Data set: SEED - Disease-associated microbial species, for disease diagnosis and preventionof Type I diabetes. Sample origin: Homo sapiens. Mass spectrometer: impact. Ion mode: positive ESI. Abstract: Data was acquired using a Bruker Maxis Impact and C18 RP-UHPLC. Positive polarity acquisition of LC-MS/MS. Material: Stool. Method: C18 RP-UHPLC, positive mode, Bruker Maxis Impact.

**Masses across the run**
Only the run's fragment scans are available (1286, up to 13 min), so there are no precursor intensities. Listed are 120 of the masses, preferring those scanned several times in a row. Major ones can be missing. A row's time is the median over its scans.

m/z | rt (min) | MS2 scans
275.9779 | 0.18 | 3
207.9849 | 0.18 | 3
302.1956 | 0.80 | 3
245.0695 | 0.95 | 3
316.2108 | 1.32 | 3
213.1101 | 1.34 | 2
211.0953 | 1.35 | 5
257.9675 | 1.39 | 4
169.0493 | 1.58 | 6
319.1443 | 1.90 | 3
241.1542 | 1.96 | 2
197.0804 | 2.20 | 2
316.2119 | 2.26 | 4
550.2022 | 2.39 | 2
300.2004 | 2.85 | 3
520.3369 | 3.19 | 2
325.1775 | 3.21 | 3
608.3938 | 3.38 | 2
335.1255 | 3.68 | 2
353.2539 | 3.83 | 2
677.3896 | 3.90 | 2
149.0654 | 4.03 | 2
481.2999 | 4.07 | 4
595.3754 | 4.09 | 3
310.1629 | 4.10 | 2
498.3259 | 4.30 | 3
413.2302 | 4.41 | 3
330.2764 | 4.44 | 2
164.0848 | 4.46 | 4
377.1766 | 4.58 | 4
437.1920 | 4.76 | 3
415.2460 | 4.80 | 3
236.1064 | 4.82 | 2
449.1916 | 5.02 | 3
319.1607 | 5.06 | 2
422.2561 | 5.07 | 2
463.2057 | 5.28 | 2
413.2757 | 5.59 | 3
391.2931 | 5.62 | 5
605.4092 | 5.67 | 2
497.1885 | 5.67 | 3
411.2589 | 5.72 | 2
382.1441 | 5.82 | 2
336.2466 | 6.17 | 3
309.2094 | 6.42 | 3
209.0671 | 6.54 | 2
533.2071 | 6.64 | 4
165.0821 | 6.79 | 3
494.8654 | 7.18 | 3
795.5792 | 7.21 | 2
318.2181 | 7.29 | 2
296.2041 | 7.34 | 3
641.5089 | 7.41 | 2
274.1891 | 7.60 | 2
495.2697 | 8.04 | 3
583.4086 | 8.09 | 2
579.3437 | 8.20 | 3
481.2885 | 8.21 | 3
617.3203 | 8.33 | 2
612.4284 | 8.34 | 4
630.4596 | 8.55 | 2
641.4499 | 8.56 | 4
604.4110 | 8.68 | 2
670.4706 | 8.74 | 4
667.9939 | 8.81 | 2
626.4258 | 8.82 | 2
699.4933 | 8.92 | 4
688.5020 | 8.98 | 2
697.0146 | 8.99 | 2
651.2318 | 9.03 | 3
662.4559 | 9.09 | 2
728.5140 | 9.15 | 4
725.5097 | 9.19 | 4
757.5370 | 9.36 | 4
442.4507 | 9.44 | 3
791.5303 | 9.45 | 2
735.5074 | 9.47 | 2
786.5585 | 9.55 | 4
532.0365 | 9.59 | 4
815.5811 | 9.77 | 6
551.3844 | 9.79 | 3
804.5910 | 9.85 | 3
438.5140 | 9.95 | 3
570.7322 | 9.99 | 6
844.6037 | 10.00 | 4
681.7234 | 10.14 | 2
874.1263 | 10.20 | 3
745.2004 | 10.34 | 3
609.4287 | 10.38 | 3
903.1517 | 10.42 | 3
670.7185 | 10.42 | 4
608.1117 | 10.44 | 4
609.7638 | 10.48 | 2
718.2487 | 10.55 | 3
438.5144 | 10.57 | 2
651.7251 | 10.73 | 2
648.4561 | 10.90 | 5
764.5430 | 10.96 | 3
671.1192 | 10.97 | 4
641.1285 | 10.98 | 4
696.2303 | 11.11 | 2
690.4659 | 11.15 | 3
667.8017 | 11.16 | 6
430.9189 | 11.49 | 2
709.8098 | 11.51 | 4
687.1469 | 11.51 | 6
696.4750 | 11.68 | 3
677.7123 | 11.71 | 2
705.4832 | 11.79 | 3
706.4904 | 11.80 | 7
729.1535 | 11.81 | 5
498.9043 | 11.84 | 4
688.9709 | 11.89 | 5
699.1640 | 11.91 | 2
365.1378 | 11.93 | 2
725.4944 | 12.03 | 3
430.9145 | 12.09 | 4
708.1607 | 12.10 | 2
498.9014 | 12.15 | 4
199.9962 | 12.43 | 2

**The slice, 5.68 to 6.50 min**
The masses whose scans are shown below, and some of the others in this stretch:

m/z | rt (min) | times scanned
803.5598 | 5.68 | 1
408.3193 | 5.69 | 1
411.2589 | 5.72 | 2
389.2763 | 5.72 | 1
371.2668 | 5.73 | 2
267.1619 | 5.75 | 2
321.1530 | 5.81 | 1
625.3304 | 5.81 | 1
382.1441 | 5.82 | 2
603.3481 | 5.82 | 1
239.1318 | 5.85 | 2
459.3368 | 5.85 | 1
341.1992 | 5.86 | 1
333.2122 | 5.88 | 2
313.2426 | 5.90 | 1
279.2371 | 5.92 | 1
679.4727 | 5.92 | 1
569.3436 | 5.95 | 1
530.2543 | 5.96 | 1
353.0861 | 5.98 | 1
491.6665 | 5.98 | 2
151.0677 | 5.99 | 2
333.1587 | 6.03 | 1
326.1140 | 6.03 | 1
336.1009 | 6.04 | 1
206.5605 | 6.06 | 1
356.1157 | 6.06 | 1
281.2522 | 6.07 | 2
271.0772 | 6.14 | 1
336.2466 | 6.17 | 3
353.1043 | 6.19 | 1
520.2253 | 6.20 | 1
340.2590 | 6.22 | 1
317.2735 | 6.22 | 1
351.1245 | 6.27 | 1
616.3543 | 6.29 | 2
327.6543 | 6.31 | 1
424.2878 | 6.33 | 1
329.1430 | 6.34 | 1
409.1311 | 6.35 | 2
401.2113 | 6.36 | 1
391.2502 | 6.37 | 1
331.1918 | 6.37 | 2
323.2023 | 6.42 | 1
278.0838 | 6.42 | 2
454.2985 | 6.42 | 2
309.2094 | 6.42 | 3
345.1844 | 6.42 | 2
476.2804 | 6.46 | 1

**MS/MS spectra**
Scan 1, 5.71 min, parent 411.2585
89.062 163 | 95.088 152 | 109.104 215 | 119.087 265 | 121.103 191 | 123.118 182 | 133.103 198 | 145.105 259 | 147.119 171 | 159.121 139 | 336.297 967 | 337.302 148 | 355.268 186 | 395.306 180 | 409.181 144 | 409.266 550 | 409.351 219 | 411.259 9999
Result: Fragments with one fitting formula: 123.118 C9H15+, 121.103 C9H13+.

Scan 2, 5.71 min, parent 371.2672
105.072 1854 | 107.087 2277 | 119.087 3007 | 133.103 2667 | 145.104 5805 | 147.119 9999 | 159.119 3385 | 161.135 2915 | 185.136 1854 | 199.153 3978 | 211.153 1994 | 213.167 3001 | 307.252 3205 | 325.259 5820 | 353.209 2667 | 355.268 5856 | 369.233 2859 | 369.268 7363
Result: Neutral losses: CH2O2 to 325.259, CH2O2 + H2O to 307.252. Fragments with one fitting formula: 107.087 C8H11+.

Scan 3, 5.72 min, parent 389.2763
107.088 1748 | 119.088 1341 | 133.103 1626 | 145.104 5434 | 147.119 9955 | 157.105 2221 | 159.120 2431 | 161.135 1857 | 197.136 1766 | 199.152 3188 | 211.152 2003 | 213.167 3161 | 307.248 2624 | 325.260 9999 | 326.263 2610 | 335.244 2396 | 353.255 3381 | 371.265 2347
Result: Neutral losses: H2O to 371.265, 2 H2O to 353.255, 3 H2O to 335.244, CH2O2 + H2O to 325.260. Fragments with one fitting formula: 107.088 C8H11+.

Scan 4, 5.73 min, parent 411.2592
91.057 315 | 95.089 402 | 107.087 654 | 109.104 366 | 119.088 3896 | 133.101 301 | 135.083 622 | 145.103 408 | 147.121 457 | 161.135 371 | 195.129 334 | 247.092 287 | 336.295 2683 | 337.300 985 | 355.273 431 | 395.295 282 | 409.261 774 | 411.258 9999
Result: Fragments with one fitting formula: 107.087 C8H11+.

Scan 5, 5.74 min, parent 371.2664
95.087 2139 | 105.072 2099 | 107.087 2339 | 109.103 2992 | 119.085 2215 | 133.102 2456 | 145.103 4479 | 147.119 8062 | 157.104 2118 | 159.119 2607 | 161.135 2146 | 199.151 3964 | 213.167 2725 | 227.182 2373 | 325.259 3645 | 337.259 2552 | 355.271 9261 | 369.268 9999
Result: Neutral losses: CH2O2 to 325.259. Fragments with one fitting formula: 109.103 C8H13+, 107.087 C8H11+, 95.087 C7H11+.

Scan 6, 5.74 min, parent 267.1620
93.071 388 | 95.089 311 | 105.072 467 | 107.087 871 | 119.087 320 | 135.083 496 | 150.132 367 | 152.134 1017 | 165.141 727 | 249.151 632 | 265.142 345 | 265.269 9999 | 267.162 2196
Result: Ion formula probably C15H23O4+. This scan alone may not settle the call. Some main peaks are unassigned, so the spectrum may be mixed.

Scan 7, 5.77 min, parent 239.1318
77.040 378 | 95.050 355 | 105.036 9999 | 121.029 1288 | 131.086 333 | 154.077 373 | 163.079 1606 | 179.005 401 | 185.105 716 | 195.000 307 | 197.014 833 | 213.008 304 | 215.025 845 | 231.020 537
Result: Formula candidates: C10H23O4S+ 0.15.

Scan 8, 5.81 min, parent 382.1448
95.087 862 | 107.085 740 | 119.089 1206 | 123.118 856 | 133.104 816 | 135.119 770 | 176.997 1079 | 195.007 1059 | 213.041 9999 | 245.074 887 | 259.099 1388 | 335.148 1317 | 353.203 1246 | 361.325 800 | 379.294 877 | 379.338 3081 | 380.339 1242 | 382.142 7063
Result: Fragments with one fitting formula: 135.119 C10H15+, 123.118 C9H15+, 95.087 C7H11+.

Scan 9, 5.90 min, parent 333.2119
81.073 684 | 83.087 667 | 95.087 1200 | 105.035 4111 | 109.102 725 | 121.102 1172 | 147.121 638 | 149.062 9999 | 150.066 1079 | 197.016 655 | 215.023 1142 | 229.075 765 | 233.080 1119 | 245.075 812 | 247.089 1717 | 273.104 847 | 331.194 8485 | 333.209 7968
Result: Fragments with one fitting formula: 121.102 C9H13+, 95.087 C7H11+, 83.087 C6H11+. Formula candidates: C17H33O4S+ 0.20.

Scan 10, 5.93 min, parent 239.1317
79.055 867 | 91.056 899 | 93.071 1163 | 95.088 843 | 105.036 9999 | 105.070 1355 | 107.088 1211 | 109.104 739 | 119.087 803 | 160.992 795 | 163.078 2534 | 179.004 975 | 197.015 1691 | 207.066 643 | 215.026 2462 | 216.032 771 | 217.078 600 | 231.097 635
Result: Neutral losses: C5H8O4 to 107.088. Fragments with one fitting formula: 107.088 C8H11+, 95.088 C7H11+, 93.071 C7H9+, 79.055 C6H7+. Formula candidates: C10H23O4S+ 0.29.

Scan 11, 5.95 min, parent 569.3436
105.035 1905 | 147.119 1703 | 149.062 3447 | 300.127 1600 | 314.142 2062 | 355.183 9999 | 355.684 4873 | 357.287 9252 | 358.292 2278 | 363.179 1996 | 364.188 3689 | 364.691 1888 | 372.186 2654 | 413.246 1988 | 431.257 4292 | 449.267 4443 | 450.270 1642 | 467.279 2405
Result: Unknown.

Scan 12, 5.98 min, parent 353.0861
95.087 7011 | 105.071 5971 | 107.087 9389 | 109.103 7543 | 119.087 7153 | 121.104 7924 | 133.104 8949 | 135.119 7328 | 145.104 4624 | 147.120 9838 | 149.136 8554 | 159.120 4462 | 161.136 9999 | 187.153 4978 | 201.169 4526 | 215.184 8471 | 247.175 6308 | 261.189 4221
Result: Fragments with one fitting formula: 109.103 C8H13+, 107.087 C8H11+, 95.087 C7H11+.

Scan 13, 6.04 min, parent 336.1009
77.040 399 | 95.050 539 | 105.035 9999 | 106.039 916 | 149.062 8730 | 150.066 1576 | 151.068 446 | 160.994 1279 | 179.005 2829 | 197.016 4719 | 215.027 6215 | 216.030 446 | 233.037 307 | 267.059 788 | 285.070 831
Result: Formula candidates: C15H18N3O4S+ 0.74. If right, neutral C15H17N3O4S, [M+H]+. Under C15H18N3O4S+: fragments: 215.027 C11H7N2OS+, 149.062 C6H13O2S+, 95.050 C6H7O+.

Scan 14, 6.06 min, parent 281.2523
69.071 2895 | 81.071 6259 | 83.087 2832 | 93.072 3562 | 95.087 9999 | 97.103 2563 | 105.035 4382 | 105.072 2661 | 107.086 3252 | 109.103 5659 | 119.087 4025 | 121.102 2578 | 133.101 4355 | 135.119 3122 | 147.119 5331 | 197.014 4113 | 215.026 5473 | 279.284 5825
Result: Fragments with one fitting formula: 135.119 C10H15+, 109.103 C8H13+, 97.103 C7H13+, 83.087 C6H11+, 81.071 C6H9+, 69.071 C5H9+.

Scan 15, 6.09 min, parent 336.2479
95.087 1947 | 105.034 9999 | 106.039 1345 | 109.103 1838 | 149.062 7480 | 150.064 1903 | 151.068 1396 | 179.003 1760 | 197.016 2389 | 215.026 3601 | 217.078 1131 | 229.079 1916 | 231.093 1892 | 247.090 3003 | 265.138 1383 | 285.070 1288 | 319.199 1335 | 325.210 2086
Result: Fragments with one fitting formula: 109.103 C8H13+, 95.087 C7H11+.

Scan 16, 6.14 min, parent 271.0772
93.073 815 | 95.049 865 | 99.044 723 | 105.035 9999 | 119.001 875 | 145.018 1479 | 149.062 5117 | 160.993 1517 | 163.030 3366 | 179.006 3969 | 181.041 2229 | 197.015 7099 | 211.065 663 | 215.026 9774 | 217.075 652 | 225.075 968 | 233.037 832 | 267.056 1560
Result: Formula candidates: C11H15N2O4S+ 0.21.

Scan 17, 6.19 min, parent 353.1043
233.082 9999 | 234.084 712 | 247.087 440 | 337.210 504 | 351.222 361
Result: Ion C18H18NaO6+, likely [M+Na]+ of C18H18O6; structure open. (p = 0.87).
Ranked candidates for C18H18O6 [M+Na]+:
  O=C(OCCOCCOC(=O)c1ccccc1O)c1ccccc1 (in silico), p=0.22
  other, p=0.78
Fragment ions:
  233.082 C13H13O4+

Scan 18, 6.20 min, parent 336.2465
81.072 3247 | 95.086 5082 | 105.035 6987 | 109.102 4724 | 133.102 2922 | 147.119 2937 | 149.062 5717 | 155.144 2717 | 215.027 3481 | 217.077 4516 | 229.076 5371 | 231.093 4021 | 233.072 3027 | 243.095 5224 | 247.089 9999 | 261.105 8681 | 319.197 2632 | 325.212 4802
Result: Likely calcium adduct ion: CaC15H38NO4+. (p = 0.54)

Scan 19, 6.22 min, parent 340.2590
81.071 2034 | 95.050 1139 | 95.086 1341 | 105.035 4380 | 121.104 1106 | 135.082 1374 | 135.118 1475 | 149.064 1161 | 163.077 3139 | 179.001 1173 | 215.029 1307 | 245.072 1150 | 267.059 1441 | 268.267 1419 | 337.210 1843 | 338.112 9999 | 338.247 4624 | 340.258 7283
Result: Fragments with one fitting formula: 135.118 C10H15+, 95.086 C7H11+, 81.071 C6H9+.

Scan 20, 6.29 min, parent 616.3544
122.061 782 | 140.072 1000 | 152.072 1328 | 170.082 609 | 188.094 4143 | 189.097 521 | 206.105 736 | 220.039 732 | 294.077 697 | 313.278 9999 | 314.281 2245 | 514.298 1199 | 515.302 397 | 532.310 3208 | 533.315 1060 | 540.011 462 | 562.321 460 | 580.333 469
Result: Ion C27H55NO12P+, likely [M+H]+ of C27H54NO12P; structure open. (p = 0.92).
Ranked candidates for C27H54NO12P [M+H]+:
  CCCCCCCCCCCCCCCC(=O)OCC(O)COP(=O)(O)OCCNCC1(O)OCC(O)C(O)C1O, p=0.41
  CCCCCCCCCCCCCCCC(=O)OC(CO)COP(=O)(O)OCCNCC1(O)OCC(O)C(O)C1O, p=0.13
  other, p=0.46
Fragment ions:
  122.061 C7H8NO+
  140.072 C7H10NO2+
  152.072 C8H10NO2+
  170.082 C8H12NO3+
  188.094 C8H14NO4+

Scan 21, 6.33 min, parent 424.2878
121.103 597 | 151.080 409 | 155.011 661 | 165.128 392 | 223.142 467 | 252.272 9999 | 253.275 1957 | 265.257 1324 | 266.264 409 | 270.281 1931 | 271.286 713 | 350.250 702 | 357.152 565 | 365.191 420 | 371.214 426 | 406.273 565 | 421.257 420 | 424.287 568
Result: Formula candidates: C24H42NO3S+ 0.43; C20H43NO6P+ 0.10.

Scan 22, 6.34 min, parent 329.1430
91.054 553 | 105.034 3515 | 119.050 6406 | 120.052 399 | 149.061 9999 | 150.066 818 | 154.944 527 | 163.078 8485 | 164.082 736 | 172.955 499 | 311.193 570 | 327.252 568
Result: Ion formula probably C19H21O5+. This scan alone may not settle the call. (p = 0.73).
Ranked candidates for C19H20O5 [M+H]+:
  2-(2-benzoyloxyethoxy)ethyl 4-methylbenzoate, Cc1ccc(C(=O)OCCOCCOC(=O)c2ccccc2)cc1, p=0.38
  other, p=0.62
Fragment ions:
  91.054 C7H7+
  105.034 C7H5O+
  119.050 C8H7O+
  149.061 C9H9O2+

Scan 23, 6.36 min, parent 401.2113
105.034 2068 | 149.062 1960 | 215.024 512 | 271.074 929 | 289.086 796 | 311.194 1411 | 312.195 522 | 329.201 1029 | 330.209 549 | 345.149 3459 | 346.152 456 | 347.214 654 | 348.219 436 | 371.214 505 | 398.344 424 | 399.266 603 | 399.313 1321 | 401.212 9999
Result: Neutral losses: C4H8 to 345.149.

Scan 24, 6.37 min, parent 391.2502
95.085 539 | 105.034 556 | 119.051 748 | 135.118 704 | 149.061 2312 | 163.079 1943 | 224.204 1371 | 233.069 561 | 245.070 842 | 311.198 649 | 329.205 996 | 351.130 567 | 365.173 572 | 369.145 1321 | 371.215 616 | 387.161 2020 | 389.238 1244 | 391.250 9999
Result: The ion is C21H36NaO5+. Another ion of the same compound would help confirm this.

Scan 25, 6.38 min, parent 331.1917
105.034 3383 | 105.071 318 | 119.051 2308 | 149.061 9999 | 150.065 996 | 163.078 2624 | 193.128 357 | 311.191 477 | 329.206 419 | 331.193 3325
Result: Tentatively 2-(2-heptoxyethoxy)ethyl benzoate, CCCCCCCOCCOCCOC(=O)c1ccccc1 (C18H28O4, [M+Na]+). (p = 0.57).
Ranked candidates for C18H28O4 [M+Na]+:
  2-(2-heptoxyethoxy)ethyl benzoate, CCCCCCCOCCOCCOC(=O)c1ccccc1, p=0.57
  other, p=0.43
Fragment ions:
  105.034 C7H5O+
  119.051 C8H7O+
  149.061 C9H9O2+

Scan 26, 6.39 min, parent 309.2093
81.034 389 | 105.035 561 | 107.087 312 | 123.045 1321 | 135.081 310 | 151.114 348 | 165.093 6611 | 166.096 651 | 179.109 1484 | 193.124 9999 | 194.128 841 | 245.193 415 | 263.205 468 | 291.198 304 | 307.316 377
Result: Elutes with scan 25, and together they fit one molecule, C18H28O4, as [M+Na]+ there and [M+H]+ here. The ion is then C18H29O4+.
Fragment ions:
  105.035 C7H5O+
  123.045 C7H7O2+
  165.093 C10H13O2+
  179.109 C11H15O2+
  193.124 C12H17O2+
  245.193 C17H25O+

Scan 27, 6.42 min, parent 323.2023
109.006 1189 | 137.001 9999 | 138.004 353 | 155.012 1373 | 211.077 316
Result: Ion formula probably C15H32O5P+. This scan alone may not settle the call. (p = 0.62).
Ranked candidates for C15H31O5P [M+H]+:
  butyl 3-dibutoxyphosphorylpropanoate, CCCCOC(=O)CCP(=O)(OCCCC)OCCCC, p=0.38
  other, p=0.62
Fragment ions:
  109.006 C2H6O3P+
  137.001 C3H6O4P+

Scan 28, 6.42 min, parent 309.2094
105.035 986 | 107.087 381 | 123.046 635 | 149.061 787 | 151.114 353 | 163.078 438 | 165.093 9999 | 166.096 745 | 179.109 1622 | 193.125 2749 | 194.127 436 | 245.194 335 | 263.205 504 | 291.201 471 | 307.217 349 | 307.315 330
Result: Elutes with scan 25, and the two masses fit one molecule, C18H28O4, as [M+Na]+ there and [M+H]+ here. That would make the ion C18H29O4+.
Fragment ions:
  105.035 C7H5O+
  123.046 C7H7O2+
  149.061 C9H9O2+
  165.093 C10H13O2+
  193.125 C12H17O2+

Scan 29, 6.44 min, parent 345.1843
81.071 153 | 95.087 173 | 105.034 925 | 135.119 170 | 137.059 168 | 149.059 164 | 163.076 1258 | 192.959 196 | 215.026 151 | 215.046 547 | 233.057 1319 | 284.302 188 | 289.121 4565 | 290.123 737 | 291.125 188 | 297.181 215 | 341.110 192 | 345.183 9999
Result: Ion formula probably C15H31NaO5P+. This scan alone may not settle the call.

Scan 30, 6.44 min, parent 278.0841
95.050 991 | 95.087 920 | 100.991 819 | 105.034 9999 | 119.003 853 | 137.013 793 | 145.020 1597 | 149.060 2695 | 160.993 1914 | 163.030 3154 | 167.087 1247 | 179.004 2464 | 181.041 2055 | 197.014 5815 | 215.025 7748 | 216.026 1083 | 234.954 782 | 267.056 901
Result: Fragments with one fitting formula: 95.087 C7H11+.

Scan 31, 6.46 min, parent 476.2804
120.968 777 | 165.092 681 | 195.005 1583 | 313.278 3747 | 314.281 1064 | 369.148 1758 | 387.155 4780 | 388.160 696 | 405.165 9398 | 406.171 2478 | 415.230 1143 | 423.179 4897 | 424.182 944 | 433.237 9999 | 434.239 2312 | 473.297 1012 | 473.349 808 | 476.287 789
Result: Likely the lipid LPE 16:0 (C21H44NO7P, [M+Na]+). Some main peaks are unassigned, so the spectrum may be mixed.

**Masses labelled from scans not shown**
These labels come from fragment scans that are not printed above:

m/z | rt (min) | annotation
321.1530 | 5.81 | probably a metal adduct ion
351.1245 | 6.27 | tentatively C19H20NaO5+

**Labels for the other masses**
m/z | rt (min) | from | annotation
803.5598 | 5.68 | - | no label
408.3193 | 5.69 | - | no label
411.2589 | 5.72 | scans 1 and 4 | no label
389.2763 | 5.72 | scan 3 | no label
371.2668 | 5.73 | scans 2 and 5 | no label
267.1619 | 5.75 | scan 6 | tentatively C15H23O4+ (the spectrum may be mixed)
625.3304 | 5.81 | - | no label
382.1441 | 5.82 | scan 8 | no label
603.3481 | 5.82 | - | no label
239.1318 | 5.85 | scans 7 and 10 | no label
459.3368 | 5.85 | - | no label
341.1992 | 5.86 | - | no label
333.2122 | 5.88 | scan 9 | no label
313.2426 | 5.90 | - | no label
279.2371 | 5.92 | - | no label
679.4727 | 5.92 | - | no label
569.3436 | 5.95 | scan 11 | no label
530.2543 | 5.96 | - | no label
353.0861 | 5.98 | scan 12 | no label
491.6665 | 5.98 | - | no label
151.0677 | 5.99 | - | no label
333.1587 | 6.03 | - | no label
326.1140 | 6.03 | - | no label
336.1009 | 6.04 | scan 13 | no label
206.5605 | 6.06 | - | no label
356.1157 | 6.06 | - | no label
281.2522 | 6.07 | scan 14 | no label
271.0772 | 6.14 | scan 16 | no label
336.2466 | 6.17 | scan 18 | probably a calcium adduct ion
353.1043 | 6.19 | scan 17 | probably C18H18O6 [M+Na]+
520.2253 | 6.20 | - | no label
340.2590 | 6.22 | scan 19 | no label
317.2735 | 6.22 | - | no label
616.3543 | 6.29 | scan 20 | probably C27H54NO12P [M+H]+
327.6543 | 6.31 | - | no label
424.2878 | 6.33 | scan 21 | no label
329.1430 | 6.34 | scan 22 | tentatively C19H21O5+
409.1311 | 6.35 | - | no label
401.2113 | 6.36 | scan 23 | no label
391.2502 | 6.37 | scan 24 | probably C21H36NaO5+
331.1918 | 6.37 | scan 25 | tentatively 2-(2-heptoxyethoxy)ethyl benzoate, C18H28O4 [M+Na]+, usually a lab contaminant
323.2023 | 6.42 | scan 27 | tentatively C15H32O5P+
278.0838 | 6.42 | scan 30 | no label
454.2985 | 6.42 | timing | probably [M+H]+ of the molecule that gives 476.2804 (likely LPE 16:0)
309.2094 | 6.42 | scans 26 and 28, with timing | probably [M+H]+ of the molecule that gives 331.1918 (tentatively 2-(2-heptoxyethoxy)ethyl benzoate), usually a lab contaminant
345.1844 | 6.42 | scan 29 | tentatively C15H31NaO5P+
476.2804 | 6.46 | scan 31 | likely LPE 16:0, C21H44NO7P [M+Na]+ (the spectrum may be mixed)

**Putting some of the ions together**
- At 6.37 min, 2 masses probably come from one molecule, tentatively 2-(2-heptoxyethoxy)ethyl benzoate (C18H28O4), usually a lab contaminant: 331.1918 [M+Na]+ and 309.2094 [M+H]+.
- At 6.46 min, 2 masses probably come from one molecule, likely LPE 16:0 (C21H44NO7P): 476.2804 [M+Na]+ and 454.2985 [M+H]+.